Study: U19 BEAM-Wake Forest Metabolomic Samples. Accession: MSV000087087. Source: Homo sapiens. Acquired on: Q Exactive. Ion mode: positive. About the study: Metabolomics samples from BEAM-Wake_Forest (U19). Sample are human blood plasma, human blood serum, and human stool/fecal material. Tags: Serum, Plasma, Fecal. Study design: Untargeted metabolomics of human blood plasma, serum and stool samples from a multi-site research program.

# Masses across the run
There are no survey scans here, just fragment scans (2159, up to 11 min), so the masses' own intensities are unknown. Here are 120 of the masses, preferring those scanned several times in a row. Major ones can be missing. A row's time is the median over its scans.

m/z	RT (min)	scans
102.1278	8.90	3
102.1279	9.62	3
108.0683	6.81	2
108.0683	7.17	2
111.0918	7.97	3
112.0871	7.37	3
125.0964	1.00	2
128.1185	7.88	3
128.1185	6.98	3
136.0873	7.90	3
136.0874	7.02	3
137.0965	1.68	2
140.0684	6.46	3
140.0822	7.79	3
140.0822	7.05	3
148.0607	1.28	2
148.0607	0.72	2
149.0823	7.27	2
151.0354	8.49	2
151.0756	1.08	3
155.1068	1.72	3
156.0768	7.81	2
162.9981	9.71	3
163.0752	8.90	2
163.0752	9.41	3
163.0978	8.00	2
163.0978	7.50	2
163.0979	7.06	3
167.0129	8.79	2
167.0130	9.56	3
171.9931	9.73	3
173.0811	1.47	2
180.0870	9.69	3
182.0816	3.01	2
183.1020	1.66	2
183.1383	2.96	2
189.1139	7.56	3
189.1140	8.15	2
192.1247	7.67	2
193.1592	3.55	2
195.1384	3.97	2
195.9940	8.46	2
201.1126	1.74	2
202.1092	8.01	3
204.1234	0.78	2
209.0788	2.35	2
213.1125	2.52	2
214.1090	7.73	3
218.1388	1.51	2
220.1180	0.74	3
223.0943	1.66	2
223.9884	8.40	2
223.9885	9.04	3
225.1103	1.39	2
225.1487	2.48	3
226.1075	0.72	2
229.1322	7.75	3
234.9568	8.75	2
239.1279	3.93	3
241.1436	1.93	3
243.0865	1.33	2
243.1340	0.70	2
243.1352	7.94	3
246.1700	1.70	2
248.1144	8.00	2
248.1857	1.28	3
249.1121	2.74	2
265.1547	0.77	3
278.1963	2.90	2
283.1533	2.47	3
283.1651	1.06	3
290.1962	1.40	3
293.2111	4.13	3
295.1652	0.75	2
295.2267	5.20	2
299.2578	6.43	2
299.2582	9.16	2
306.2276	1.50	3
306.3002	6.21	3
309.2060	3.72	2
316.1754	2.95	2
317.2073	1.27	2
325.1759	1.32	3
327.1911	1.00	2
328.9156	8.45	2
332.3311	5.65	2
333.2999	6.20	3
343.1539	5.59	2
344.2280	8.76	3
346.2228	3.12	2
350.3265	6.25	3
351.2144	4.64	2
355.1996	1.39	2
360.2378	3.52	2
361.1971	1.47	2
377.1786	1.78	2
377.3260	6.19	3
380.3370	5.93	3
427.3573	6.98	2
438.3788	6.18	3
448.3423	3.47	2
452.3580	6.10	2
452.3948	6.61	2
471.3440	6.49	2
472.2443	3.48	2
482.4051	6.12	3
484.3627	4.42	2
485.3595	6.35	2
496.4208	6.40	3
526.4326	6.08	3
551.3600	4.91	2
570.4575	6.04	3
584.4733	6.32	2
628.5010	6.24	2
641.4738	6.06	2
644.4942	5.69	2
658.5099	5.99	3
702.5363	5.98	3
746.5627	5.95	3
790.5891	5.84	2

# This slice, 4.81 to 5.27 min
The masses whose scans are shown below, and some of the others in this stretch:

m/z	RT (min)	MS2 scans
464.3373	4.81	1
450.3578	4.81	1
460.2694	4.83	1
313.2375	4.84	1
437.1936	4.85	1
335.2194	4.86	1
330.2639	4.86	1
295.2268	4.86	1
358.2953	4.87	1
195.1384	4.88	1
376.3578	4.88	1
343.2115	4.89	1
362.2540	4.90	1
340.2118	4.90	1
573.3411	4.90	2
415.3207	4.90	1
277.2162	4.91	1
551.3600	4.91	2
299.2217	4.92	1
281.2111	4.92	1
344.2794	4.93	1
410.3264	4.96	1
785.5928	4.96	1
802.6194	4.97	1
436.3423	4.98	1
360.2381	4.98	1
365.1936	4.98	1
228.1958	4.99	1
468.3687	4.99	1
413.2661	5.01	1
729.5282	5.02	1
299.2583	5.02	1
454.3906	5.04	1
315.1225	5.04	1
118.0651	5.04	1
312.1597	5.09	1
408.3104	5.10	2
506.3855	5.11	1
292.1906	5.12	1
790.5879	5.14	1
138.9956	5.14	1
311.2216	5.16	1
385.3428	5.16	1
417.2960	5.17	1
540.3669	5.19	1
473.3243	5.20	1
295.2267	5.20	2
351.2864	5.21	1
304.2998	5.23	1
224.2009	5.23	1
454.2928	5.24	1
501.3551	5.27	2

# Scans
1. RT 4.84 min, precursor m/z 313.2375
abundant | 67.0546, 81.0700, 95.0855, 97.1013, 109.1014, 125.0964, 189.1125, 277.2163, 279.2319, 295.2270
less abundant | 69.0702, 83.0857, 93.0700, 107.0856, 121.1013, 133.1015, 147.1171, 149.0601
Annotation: Probably FA 18:2;O2, C18H32O4, as [M+H]+. (p = 0.81).
Assigned peaks: 295.2270: C18H31O3+ loss of H2O; 277.2163: C18H29O2+ loss of 2 H2O; 189.1125: C9H17O4+ loss of C9H16; 149.0601: C9H9O2+; 147.1171: C11H15+; 133.1015: C10H13+; 125.0964: C8H13O+ loss of C10H20O3; 121.1013: C9H13+ loss of C9H20O4; 109.1014: C8H13+; 107.0856: C8H11+; 97.1013: C7H13+; 95.0855: C7H11+; 93.0700: C7H9+; 83.0857: C6H11+; 81.0700: C6H9+; 69.0702: C5H9+; 67.0546: C5H7+

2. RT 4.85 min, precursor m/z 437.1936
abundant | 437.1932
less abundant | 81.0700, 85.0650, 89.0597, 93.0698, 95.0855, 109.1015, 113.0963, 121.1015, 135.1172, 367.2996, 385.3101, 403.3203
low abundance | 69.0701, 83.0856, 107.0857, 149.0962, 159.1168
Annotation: Best ion formula, uncertain: C24H30NaO6+. A better scan would help confirm this. (p = 0.73).
Assigned peaks: 437.1932: C24H30NaO6+ precursor; 159.1168: C12H15+; 149.0962: C10H13O+; 135.1172: C10H15+; 121.1015: C9H13+; 113.0963: C7H13O+; 109.1015: C8H13+; 107.0857: C8H11+; 95.0855: C7H11+; 93.0698: C7H9+; 85.0650: C5H9O+; 83.0856: C6H11+; 81.0700: C6H9+; 69.0701: C5H9+

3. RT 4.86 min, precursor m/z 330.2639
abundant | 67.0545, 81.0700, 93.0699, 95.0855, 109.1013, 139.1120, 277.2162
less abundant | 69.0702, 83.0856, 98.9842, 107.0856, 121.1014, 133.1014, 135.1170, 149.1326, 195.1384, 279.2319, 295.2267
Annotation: Appears at about the same time as scan 1, and together they fit one molecule, C18H32O4, as [M+H]+ there and [M+NH4]+ here. That would make the ion C18H36NO4+.
Assigned peaks: 295.2267: C18H31O3+ loss of H2O + NH3; 277.2162: C18H29O2+ loss of 2 H2O + NH3; 149.1326: C11H17+; 139.1120: C9H15O+ loss of C9H21NO3; 135.1170: C10H15+; 133.1014: C10H13+; 121.1014: C9H13+; 109.1013: C8H13+; 107.0856: C8H11+; 95.0855: C7H11+; 93.0699: C7H9+; 83.0856: C6H11+; 81.0700: C6H9+; 69.0702: C5H9+; 67.0545: C5H7+

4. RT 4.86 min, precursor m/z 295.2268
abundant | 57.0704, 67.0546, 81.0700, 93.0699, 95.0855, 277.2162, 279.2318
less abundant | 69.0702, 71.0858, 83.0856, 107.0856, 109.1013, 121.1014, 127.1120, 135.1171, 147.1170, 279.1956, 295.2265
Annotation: Elutes with scan 1, and the two masses fit one molecule, C18H32O4, as [M+H]+ there and [M+H-H2O]+ here. The ion is then C18H31O3+.
Assigned peaks: 295.2265: C18H31O3+ precursor; 279.1956: C17H27O3+ loss of CH4; 277.2162: C18H29O2+ loss of H2O; 147.1170: C11H15+ loss of C7H16O3; 135.1171: C10H15+ loss of C8H16O3; 127.1120: C8H15O+ loss of C10H16O2; 121.1014: C9H13+ loss of C9H18O3; 109.1013: C8H13+ loss of C10H18O3; 107.0856: C8H11+ loss of C10H20O3; 95.0855: C7H11+; 93.0699: C7H9+; 83.0856: C6H11+; 81.0700: C6H9+; 71.0858: C5H11+; 69.0702: C5H9+; 67.0546: C5H7+; 57.0704: C4H9+

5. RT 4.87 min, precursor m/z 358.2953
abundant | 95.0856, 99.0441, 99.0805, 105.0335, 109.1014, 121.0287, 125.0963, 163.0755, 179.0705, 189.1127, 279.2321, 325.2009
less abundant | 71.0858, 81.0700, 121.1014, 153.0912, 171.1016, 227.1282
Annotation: Best ion formula, uncertain: C20H40NO4+. (p = 0.77).
Assigned peaks: 279.2321: C18H31O2+; 189.1127: C9H17O4+ loss of C11H23N; 171.1016: C9H15O3+ loss of C11H25NO; 163.0755: C10H11O2+; 153.0912: C9H13O2+; 125.0963: C8H13O+; 121.1014: C9H13+; 121.0287: C7H5O2+; 109.1014: C8H13+; 105.0335: C7H5O+; 99.0805: C6H11O+; 99.0441: C5H7O2+; 95.0856: C7H11+; 81.0700: C6H9+; 71.0858: C5H11+

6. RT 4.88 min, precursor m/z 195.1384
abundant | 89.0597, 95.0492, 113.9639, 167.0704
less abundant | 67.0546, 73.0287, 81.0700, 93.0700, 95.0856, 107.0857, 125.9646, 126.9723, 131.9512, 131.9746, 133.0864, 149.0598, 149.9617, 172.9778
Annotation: Likely formula C12H18O2 ([M+H]+, ion C12H19O2+). Some main peaks are unassigned, so the spectrum may be mixed.

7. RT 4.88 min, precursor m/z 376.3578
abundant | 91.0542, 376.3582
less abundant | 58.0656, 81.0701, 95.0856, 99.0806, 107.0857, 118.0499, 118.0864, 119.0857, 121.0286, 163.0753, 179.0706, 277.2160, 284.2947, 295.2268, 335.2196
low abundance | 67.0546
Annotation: Likely formula C25H46NO ([M]+, ion C25H46NO+). A better scan would help confirm this. (p = 0.77).
Candidates for C25H46NO [M]+, with the chance of each: 0.13 C[N+](C)(CCCCCCCCCCCCCCCCO)Cc1ccccc1 (in silico); 0.87 other
Assigned peaks: 376.3582: C25H46NO+ precursor; 284.2947: C18H38NO+ loss of C7H8; 119.0857: C9H11+; 107.0857: C8H11+; 99.0806: C6H11O+; 95.0856: C7H11+; 91.0542: C7H7+; 81.0701: C6H9+; 67.0546: C5H7+; 58.0656: C3H8N+

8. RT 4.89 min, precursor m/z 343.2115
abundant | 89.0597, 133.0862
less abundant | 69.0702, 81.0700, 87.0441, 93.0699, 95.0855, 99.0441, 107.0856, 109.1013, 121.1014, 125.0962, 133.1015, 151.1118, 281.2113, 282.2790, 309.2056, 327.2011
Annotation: Likely formula C18H30O6 ([M+H]+, ion C18H31O6+). (p = 0.88).
Assigned peaks: 281.2113: C17H29O3+ loss of CH2O3; 151.1118: C10H15O+ loss of C8H16O5; 133.1015: C10H13+; 133.0862: C6H13O3+; 125.0962: C8H13O+; 121.1014: C9H13+; 109.1013: C8H13+; 107.0856: C8H11+; 99.0441: C5H7O2+; 95.0855: C7H11+; 93.0699: C7H9+; 89.0597: C4H9O2+; 87.0441: C4H7O2+; 81.0700: C6H9+; 69.0702: C5H9+

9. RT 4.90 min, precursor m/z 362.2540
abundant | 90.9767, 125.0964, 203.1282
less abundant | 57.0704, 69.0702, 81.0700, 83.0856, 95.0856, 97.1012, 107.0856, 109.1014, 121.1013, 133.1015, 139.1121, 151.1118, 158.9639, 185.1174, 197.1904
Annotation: Likely formula C18H32O6 ([M+NH4]+, ion C18H36NO6+). (p = 0.80).
Candidates for C18H32O6 [M+NH4]+, with the chance of each: 0.08 CCCCCCC(=O)OCOC(=O)CCCCCCCCC(=O)O (in silico); 0.03 10,11-dihydroxy-9,12-dioxooctadecanoic acid, CCCCCCC(=O)C(O)C(O)C(=O)CCCCCCCC(=O)O; 0.89 other
Assigned peaks: 203.1282: C10H19O4+ loss of C8H17NO2; 197.1904: C13H25O+ loss of C5H11NO5; 185.1174: C10H17O3+ loss of C8H19NO3; 151.1118: C10H15O+; 139.1121: C9H15O+; 133.1015: C10H13+; 125.0964: C8H13O+; 121.1013: C9H13+; 109.1014: C8H13+; 107.0856: C8H11+; 97.1012: C7H13+; 95.0856: C7H11+; 83.0856: C6H11+; 81.0700: C6H9+; 69.0702: C5H9+; 57.0704: C4H9+

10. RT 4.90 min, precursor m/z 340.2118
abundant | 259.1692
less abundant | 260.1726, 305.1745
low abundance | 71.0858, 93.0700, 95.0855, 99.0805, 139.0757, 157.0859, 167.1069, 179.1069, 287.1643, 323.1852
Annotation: The ion is C18H30NO5+. (p = 0.99).
Assigned peaks: 323.1852: C18H27O5+ loss of NH3; 305.1745: C18H25O4+ loss of H2O + NH3; 259.1692: C17H23O2+; 179.1069: C11H15O2+ loss of C7H15NO3; 139.0757: C8H11O2+; 99.0805: C6H11O+; 71.0858: C5H11+

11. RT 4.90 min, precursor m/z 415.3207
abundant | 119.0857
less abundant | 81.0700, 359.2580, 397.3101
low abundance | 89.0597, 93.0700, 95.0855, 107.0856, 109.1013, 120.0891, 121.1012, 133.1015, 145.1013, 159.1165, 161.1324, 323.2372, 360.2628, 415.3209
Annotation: The ion is C27H43O3+. (p = 1.00).
Assigned peaks: 415.3209: C27H43O3+ precursor; 397.3101: C27H41O2+ loss of H2O; 359.2580: C23H35O3+ loss of C4H8; 161.1324: C12H17+; 159.1165: C12H15+; 145.1013: C11H13+; 133.1015: C10H13+; 121.1012: C9H13+; 119.0857: C9H11+; 109.1013: C8H13+; 107.0856: C8H11+; 95.0855: C7H11+; 93.0700: C7H9+; 81.0700: C6H9+

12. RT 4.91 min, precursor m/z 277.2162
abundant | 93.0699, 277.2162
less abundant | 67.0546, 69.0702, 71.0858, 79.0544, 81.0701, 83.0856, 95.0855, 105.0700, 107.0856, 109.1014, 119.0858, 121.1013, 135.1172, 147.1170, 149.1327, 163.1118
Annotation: Appears at about the same time as scan 1, and together they fit one molecule, C18H32O4, as [M+H]+ there and [M+H-2H2O]+ here. The ion is then C18H29O2+.
Assigned peaks: 277.2162: C18H29O2+ precursor; 163.1118: C11H15O+ loss of C7H14O; 149.1327: C11H17+ loss of C7H12O2; 147.1170: C11H15+ loss of C7H14O2; 135.1172: C10H15+ loss of C8H14O2; 121.1013: C9H13+ loss of C9H16O2; 119.0858: C9H11+ loss of C9H18O2; 109.1014: C8H13+ loss of C10H16O2; 107.0856: C8H11+ loss of C10H18O2; 105.0700: C8H9+ loss of C10H20O2; 95.0855: C7H11+ loss of C11H18O2; 93.0699: C7H9+ loss of C11H20O2; 83.0856: C6H11+ loss of C12H18O2; 81.0701: C6H9+ loss of C12H20O2; 79.0544: C6H7+ loss of C12H22O2; 71.0858: C5H11+; 69.0702: C5H9+; 67.0546: C5H7+

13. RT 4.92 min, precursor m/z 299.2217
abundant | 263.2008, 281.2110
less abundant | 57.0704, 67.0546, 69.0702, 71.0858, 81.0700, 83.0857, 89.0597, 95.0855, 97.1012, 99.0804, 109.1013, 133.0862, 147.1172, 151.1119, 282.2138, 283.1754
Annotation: Likely formula C17H30O4 ([M+H]+, ion C17H31O4+). (p = 0.98).
Assigned peaks: 281.2110: C17H29O3+ loss of H2O; 263.2008: C17H27O2+ loss of 2 H2O; 151.1119: C10H15O+ loss of C7H16O3; 147.1172: C11H15+; 109.1013: C8H13+ loss of C9H18O4; 99.0804: C6H11O+; 97.1012: C7H13+; 95.0855: C7H11+; 83.0857: C6H11+; 81.0700: C6H9+; 71.0858: C5H11+; 69.0702: C5H9+; 67.0546: C5H7+; 57.0704: C4H9+

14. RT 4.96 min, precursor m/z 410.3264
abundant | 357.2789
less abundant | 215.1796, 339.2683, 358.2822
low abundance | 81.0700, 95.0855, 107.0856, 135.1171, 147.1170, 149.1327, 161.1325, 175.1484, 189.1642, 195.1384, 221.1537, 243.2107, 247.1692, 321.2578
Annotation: Neutral formula C24H40O4 ([M+NH4]+); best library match Deoxycholic acid, SMILES CC(CCC(=O)O)C1CCC2C3CCC4CC(O)CCC4(C)C3CC(O)C12C. Alternative with the same formula: ChenoDeoxyCholic acid (CC(CCC(=O)O)C1CCC2C3C(O)CC4CC(O)CCC4(C)C3CCC12C). Belongs to Steroids and steroid derivatives.
Assigned peaks: 357.2789: C24H37O2+ loss of 2 H2O + NH3; 339.2683: C24H35O+; 321.2578: C24H33+; 221.1537: C14H21O2+ loss of C10H23NO2; 215.1796: C16H23+; 195.1384: C12H19O2+; 189.1642: C14H21+; 175.1484: C13H19+; 161.1325: C12H17+; 149.1327: C11H17+; 147.1170: C11H15+; 135.1171: C10H15+; 107.0856: C8H11+; 95.0855: C7H11+; 81.0700: C6H9+

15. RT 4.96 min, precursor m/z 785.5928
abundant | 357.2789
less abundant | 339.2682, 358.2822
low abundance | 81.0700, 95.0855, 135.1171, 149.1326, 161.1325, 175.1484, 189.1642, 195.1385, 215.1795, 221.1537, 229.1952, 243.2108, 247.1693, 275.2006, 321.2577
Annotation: Comes out with scan 14, and together they fit one molecule, C24H40O4, as [M+NH4]+ there and [2M+H]+ here. The ion is then C48H81O8+.
Assigned peaks: 357.2789: C24H37O2+; 339.2682: C24H35O+; 321.2577: C24H33+; 247.1693: C16H23O2+; 243.2108: C18H27+; 229.1952: C17H25+; 221.1537: C14H21O2+; 215.1795: C16H23+; 195.1385: C12H19O2+; 189.1642: C14H21+; 175.1484: C13H19+; 161.1325: C12H17+; 149.1326: C11H17+; 135.1171: C10H15+; 81.0700: C6H9+

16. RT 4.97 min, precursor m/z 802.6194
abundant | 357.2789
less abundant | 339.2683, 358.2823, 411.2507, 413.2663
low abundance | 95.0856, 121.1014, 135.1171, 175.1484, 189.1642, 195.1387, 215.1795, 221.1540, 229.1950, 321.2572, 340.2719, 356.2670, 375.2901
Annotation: Elutes with scan 14, and together they fit one molecule, C24H40O4, as [M+NH4]+ there and [2M+NH4]+ here. So this ion is probably C48H84NO8+.
Assigned peaks: 375.2901: C24H39O3+; 357.2789: C24H37O2+; 339.2683: C24H35O+; 321.2572: C24H33+; 221.1540: C14H21O2+; 215.1795: C16H23+; 195.1387: C12H19O2+; 189.1642: C14H21+; 175.1484: C13H19+; 135.1171: C10H15+; 121.1014: C9H13+; 95.0856: C7H11+

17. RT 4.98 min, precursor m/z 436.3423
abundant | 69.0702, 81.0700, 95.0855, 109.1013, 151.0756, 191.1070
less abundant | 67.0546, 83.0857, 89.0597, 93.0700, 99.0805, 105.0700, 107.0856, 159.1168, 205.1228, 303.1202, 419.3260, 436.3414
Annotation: The ion is C26H46NO4+. (p = 0.99).
Assigned peaks: 436.3414: C26H46NO4+ precursor; 205.1228: C13H17O2+; 191.1070: C12H15O2+; 159.1168: C12H15+; 151.0756: C9H11O2+; 109.1013: C8H13+; 107.0856: C8H11+; 105.0700: C8H9+; 99.0805: C6H11O+; 95.0855: C7H11+; 93.0700: C7H9+; 83.0857: C6H11+; 81.0700: C6H9+; 69.0702: C5H9+; 67.0546: C5H7+

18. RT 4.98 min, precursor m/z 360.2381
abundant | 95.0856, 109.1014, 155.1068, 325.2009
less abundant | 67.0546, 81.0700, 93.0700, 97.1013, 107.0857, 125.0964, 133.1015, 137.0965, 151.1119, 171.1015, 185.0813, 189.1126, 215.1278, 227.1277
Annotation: The ion is C18H34NO6+. (p = 0.96).
Assigned peaks: 325.2009: C18H29O5+ loss of H2O + NH3; 227.1277: C12H19O4+ loss of C6H15NO2; 215.1278: C11H19O4+ loss of C7H15NO2; 189.1126: C9H17O4+ loss of C9H17NO2; 185.0813: C9H13O4+ loss of C9H21NO2; 171.1015: C9H15O3+ loss of C9H19NO3; 155.1068: C9H15O2+; 151.1119: C10H15O+; 137.0965: C9H13O+; 133.1015: C10H13+; 125.0964: C8H13O+; 109.1014: C8H13+; 107.0857: C8H11+; 97.1013: C7H13+; 95.0856: C7H11+; 93.0700: C7H9+; 81.0700: C6H9+; 67.0546: C5H7+

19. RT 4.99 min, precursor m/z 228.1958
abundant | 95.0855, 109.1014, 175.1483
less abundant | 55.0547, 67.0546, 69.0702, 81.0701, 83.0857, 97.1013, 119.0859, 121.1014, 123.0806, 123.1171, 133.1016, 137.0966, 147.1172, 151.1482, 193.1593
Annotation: The ion is C13H26NO2+. (p = 1.00). Likely class: Fatty Acyls.
Assigned peaks: 193.1593: C13H21O+ loss of H2O + NH3; 175.1483: C13H19+ loss of 2 H2O + NH3; 151.1482: C11H19+ loss of C2H7NO2; 147.1172: C11H15+; 133.1016: C10H13+; 123.1171: C9H15+ loss of C4H11NO2; 123.0806: C8H11O+; 121.1014: C9H13+; 119.0859: C9H11+; 109.1014: C8H13+ loss of C5H13NO2; 97.1013: C7H13+ loss of C6H13NO2; 95.0855: C7H11+ loss of C6H15NO2; 83.0857: C6H11+ loss of C7H15NO2; 81.0701: C6H9+ loss of C7H17NO2; 69.0702: C5H9+ loss of C8H17NO2; 67.0546: C5H7+ loss of C8H19NO2; 55.0547: C4H7+ loss of C9H19NO2

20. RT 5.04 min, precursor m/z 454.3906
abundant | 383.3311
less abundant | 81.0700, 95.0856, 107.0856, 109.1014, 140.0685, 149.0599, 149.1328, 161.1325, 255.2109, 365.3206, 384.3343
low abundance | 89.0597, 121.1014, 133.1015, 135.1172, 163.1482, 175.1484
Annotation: Likely formula C27H48O4 ([M+NH4]+, ion C27H52NO4+). (p = 0.96).
Assigned peaks: 383.3311: C27H43O+; 365.3206: C27H41+; 175.1484: C13H19+; 163.1482: C12H19+; 161.1325: C12H17+; 149.1328: C11H17+; 149.0599: C9H9O2+; 135.1172: C10H15+; 133.1015: C10H13+; 121.1014: C9H13+; 109.1014: C8H13+; 107.0856: C8H11+; 95.0856: C7H11+; 81.0700: C6H9+

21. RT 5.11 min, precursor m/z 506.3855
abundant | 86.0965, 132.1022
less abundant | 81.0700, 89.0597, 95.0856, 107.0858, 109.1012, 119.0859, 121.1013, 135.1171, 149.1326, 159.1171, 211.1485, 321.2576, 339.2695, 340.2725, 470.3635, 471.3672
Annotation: [M+H]+ of C30H51NO5; a weak lead is leucinodeoxycholic acid, CC(C)CC(NC(=O)CCC(C)C1CCC2C3CCC4CC(O)CCC4(C)C3CC(O)C12C)C(=O)O or something close to it. (p = 0.70). Likely class: Steroids and steroid derivatives.
Assigned peaks: 470.3635: C30H48NO3+ loss of 2 H2O; 211.1485: C16H19+; 159.1171: C12H15+; 149.1326: C11H17+; 135.1171: C10H15+; 132.1022: C6H14NO2+; 121.1013: C9H13+; 119.0859: C9H11+; 109.1012: C8H13+; 107.0858: C8H11+; 95.0856: C7H11+; 86.0965: C5H12N+; 81.0700: C6H9+

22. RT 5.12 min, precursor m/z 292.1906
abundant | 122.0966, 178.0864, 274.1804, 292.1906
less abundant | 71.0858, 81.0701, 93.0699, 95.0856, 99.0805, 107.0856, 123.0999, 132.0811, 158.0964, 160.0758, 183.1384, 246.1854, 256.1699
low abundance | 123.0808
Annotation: Likely formula C17H25NO3 ([M+H]+, ion C17H26NO3+). (p = 0.80).
Assigned peaks: 292.1906: C17H26NO3+ precursor; 274.1804: C17H24NO2+ loss of H2O; 256.1699: C17H22NO+ loss of 2 H2O; 246.1854: C16H24NO+ loss of CH2O2; 183.1384: C11H19O2+ loss of C6H7NO; 178.0864: C10H12NO2+ loss of C7H14O; 160.0758: C10H10NO+ loss of C7H16O2; 158.0964: C11H12N+ loss of C6H14O3; 132.0811: C9H10N+ loss of C8H16O3; 123.0808: C8H11O+ loss of C9H15NO2; 122.0966: C8H12N+ loss of C9H14O3; 107.0856: C8H11+ loss of C9H15NO3; 99.0805: C6H11O+ loss of C11H15NO2; 95.0856: C7H11+ loss of C10H15NO3; 93.0699: C7H9+ loss of C10H17NO3; 81.0701: C6H9+; 71.0858: C5H11+

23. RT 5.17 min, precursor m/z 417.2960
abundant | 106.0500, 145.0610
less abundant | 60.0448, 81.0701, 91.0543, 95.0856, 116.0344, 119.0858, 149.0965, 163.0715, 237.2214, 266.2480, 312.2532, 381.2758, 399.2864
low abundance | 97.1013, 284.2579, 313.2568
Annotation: Likely formula C21H40N2O6 ([M+H]+, ion C21H41N2O6+). (p = 0.95). Likely class: Carboxylic acids and derivatives.
Candidates for C21H40N2O6 [M+H]+, with the chance of each: 0.15 CCCCCCCCCCCCCC(O)CC(=O)NCC(=O)NC(CO)C(=O)O (in silico); 0.06 CC(C)CCCCCCCCCCC(O)CC(=O)NCC(=O)NC(CO)C(=O)O (in silico); 0.79 other
Assigned peaks: 399.2864: C21H39N2O5+ loss of H2O; 381.2758: C21H37N2O4+ loss of 2 H2O; 312.2532: C18H34NO3+ loss of C3H7NO3; 284.2579: C17H34NO2+ loss of C4H7NO4; 266.2480: C17H32NO+ loss of C4H9NO5; 237.2214: C16H29O+ loss of C5H12N2O5; 163.0715: C5H11N2O4+; 149.0965: C10H13O+; 145.0610: C5H9N2O3+; 119.0858: C9H11+; 116.0344: C4H6NO3+; 106.0500: C3H8NO3+; 97.1013: C7H13+; 95.0856: C7H11+; 91.0543: C7H7+; 81.0701: C6H9+; 60.0448: C2H6NO+

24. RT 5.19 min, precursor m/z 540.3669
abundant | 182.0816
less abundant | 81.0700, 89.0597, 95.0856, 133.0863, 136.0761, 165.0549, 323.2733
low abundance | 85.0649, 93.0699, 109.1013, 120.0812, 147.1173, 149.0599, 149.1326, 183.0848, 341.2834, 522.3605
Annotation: [M+H]+ of C33H49NO5; a weak lead is tyrosinolithocholic acid, CC(CCC(=O)NC(Cc1ccc(O)cc1)C(=O)O)C1CCC2C3CCC4CC(O)CCC4(C)C3CCC12C or something close to it. (p = 0.52). Likely class: Steroids and steroid derivatives.
Candidates for C33H49NO5 [M+H]+, with the chance of each: 0.32 tyrosinolithocholic acid, CC(CCC(=O)NC(Cc1ccc(O)cc1)C(=O)O)C1CCC2C3CCC4CC(O)CCC4(C)C3CCC12C; 0.04 CC(CCC(=O)NC(Cc1ccc(O)cc1)C(=O)O)C1CCC2C3C(O)CC4CCCCC4(C)C3CCC12C (in silico); 0.64 other
Assigned peaks: 341.2834: C24H37O+ loss of C9H13NO4; 323.2733: C24H35+; 182.0816: C9H12NO3+; 165.0549: C9H9O3+; 149.1326: C11H17+; 149.0599: C9H9O2+; 147.1173: C11H15+; 136.0761: C8H10NO+; 120.0812: C8H10N+; 109.1013: C8H13+; 95.0856: C7H11+; 93.0699: C7H9+; 85.0649: C5H9O+; 81.0700: C6H9+

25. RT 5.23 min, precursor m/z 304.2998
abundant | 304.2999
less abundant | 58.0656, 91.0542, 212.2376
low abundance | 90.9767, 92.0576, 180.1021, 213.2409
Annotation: Benzododecinium, CCCCCCCCCCCC[N+](C)(C)Cc1ccccc1 or a close isomer (C21H38N, [M]+). (p = 0.95). Likely class: Benzene and substituted derivatives.
Assigned peaks: 304.2999: C21H38N+ precursor; 212.2376: C14H30N+ loss of C7H8; 91.0542: C7H7+; 58.0656: C3H8N+

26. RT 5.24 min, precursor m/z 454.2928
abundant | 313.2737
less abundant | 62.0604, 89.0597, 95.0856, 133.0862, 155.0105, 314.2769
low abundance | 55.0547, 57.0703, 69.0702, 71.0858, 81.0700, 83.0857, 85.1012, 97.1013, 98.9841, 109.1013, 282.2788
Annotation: LPE 16:0, C21H44NO7P, [M+H]+; lysophosphatidylethanolamine by its class-specific fragments. Branching and the place of the chain on the backbone are not determined.
Assigned peaks: 313.2737: C19H37O3+ loss of C2H8NO4P; 282.2788: C18H36NO+ loss of C3H9O6P; 155.0105: C3H8O5P+; 133.0862: C6H13O3+; 109.1013: C8H13+; 98.9841: H4O4P+; 97.1013: C7H13+; 95.0856: C7H11+; 89.0597: C4H9O2+; 85.1012: C6H13+; 83.0857: C6H11+; 81.0700: C6H9+; 71.0858: C5H11+; 69.0702: C5H9+; 62.0604: C2H8NO+; 57.0703: C4H9+; 55.0547: C4H7+

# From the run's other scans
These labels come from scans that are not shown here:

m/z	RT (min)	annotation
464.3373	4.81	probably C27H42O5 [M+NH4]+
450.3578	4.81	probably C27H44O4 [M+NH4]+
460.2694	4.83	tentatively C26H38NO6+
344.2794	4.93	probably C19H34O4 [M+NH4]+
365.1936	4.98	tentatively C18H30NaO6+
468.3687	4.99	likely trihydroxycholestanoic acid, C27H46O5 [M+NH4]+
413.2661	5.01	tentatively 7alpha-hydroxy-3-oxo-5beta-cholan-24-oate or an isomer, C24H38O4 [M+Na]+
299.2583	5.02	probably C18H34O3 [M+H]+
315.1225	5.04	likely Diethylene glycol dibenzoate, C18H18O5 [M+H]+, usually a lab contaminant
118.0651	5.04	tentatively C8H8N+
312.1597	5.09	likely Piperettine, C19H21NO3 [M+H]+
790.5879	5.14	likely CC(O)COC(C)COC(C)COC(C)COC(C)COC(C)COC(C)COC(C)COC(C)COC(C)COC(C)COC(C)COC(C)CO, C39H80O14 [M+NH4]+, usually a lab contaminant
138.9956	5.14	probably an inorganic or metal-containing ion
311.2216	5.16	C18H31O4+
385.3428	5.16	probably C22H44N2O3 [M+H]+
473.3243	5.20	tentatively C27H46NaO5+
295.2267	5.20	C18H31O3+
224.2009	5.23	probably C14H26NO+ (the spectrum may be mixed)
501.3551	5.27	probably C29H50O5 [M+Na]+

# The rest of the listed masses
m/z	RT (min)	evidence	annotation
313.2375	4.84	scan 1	likely FA 18:2;O2, C18H32O4 [M+H]+
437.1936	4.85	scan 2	tentatively C24H30NaO6+
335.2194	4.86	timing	probably [M+Na]+ of the molecule that gives 313.2375 (likely FA 18:2;O2)
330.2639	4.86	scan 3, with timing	probably [M+NH4]+ of the molecule that gives 313.2375 (likely FA 18:2;O2)
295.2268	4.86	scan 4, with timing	probably [M+H-H2O]+ of the molecule that gives 313.2375 (likely FA 18:2;O2)
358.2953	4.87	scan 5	tentatively C20H40NO4+
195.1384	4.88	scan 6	probably C12H18O2 [M+H]+ (the spectrum may be mixed)
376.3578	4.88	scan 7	probably C25H46NO [M]+
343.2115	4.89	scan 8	probably C18H30O6 [M+H]+
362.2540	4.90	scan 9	probably C18H32O6 [M+NH4]+
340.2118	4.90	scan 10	C18H30NO5+
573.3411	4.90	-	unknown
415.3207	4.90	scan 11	C27H43O3+
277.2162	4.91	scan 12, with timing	probably [M+H-2H2O]+ of the molecule that gives 313.2375 (likely FA 18:2;O2)
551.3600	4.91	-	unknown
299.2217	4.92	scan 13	probably C17H30O4 [M+H]+
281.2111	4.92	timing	probably [M+H-H2O]+ of the molecule that gives 299.2217 (C17H30O4)
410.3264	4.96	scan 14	putatively Deoxycholic acid or an isomer, C24H40O4 [M+NH4]+
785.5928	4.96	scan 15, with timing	probably [2M+H]+ of the molecule that gives 410.3264 (putatively Deoxycholic acid or an isomer)
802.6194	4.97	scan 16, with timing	probably [2M+NH4]+ of the molecule that gives 410.3264 (putatively Deoxycholic acid or an isomer)
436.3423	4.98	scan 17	C26H46NO4+
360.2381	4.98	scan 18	C18H34NO6+
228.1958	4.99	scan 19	C13H26NO2+
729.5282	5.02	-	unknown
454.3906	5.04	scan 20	probably C27H48O4 [M+NH4]+
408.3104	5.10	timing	probably [M+NH4]+ of the molecule that gives 413.2661 (tentatively 7alpha-hydroxy-3-oxo-5beta-cholan-24-oate or an isomer)
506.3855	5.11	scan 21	tentatively leucinodeoxycholic acid or an isomer, C30H51NO5 [M+H]+
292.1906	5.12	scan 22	probably C17H25NO3 [M+H]+
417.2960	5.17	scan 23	probably C21H40N2O6 [M+H]+
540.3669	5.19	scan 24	tentatively tyrosinolithocholic acid or an isomer, C33H49NO5 [M+H]+
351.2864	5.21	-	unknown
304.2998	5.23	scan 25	Benzododecinium or an isomer, C21H38N [M]+, usually a lab contaminant
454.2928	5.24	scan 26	LPE 16:0, C21H44NO7P [M+H]+

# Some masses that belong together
- At 4.84 min, 5 masses probably come from one molecule, likely FA 18:2;O2 (C18H32O4): 313.2375 [M+H]+, 335.2194 [M+Na]+, 330.2639 [M+NH4]+, 295.2268 [M+H-H2O]+ and 277.2162 [M+H-2H2O]+.
- At 4.92 min, 2 masses probably come from one molecule, C17H30O4: 299.2217 [M+H]+ and 281.2111 [M+H-H2O]+.
- At 4.96 min, 3 masses probably come from one molecule, putatively Deoxycholic acid or an isomer (C24H40O4): 410.3264 [M+NH4]+, 785.5928 [2M+H]+ and 802.6194 [2M+NH4]+.
- At 5.01 min, 2 masses probably come from one molecule, tentatively 7alpha-hydroxy-3-oxo-5beta-cholan-24-oate or an isomer (C24H38O4): 413.2661 [M+Na]+ and 408.3104 [M+NH4]+.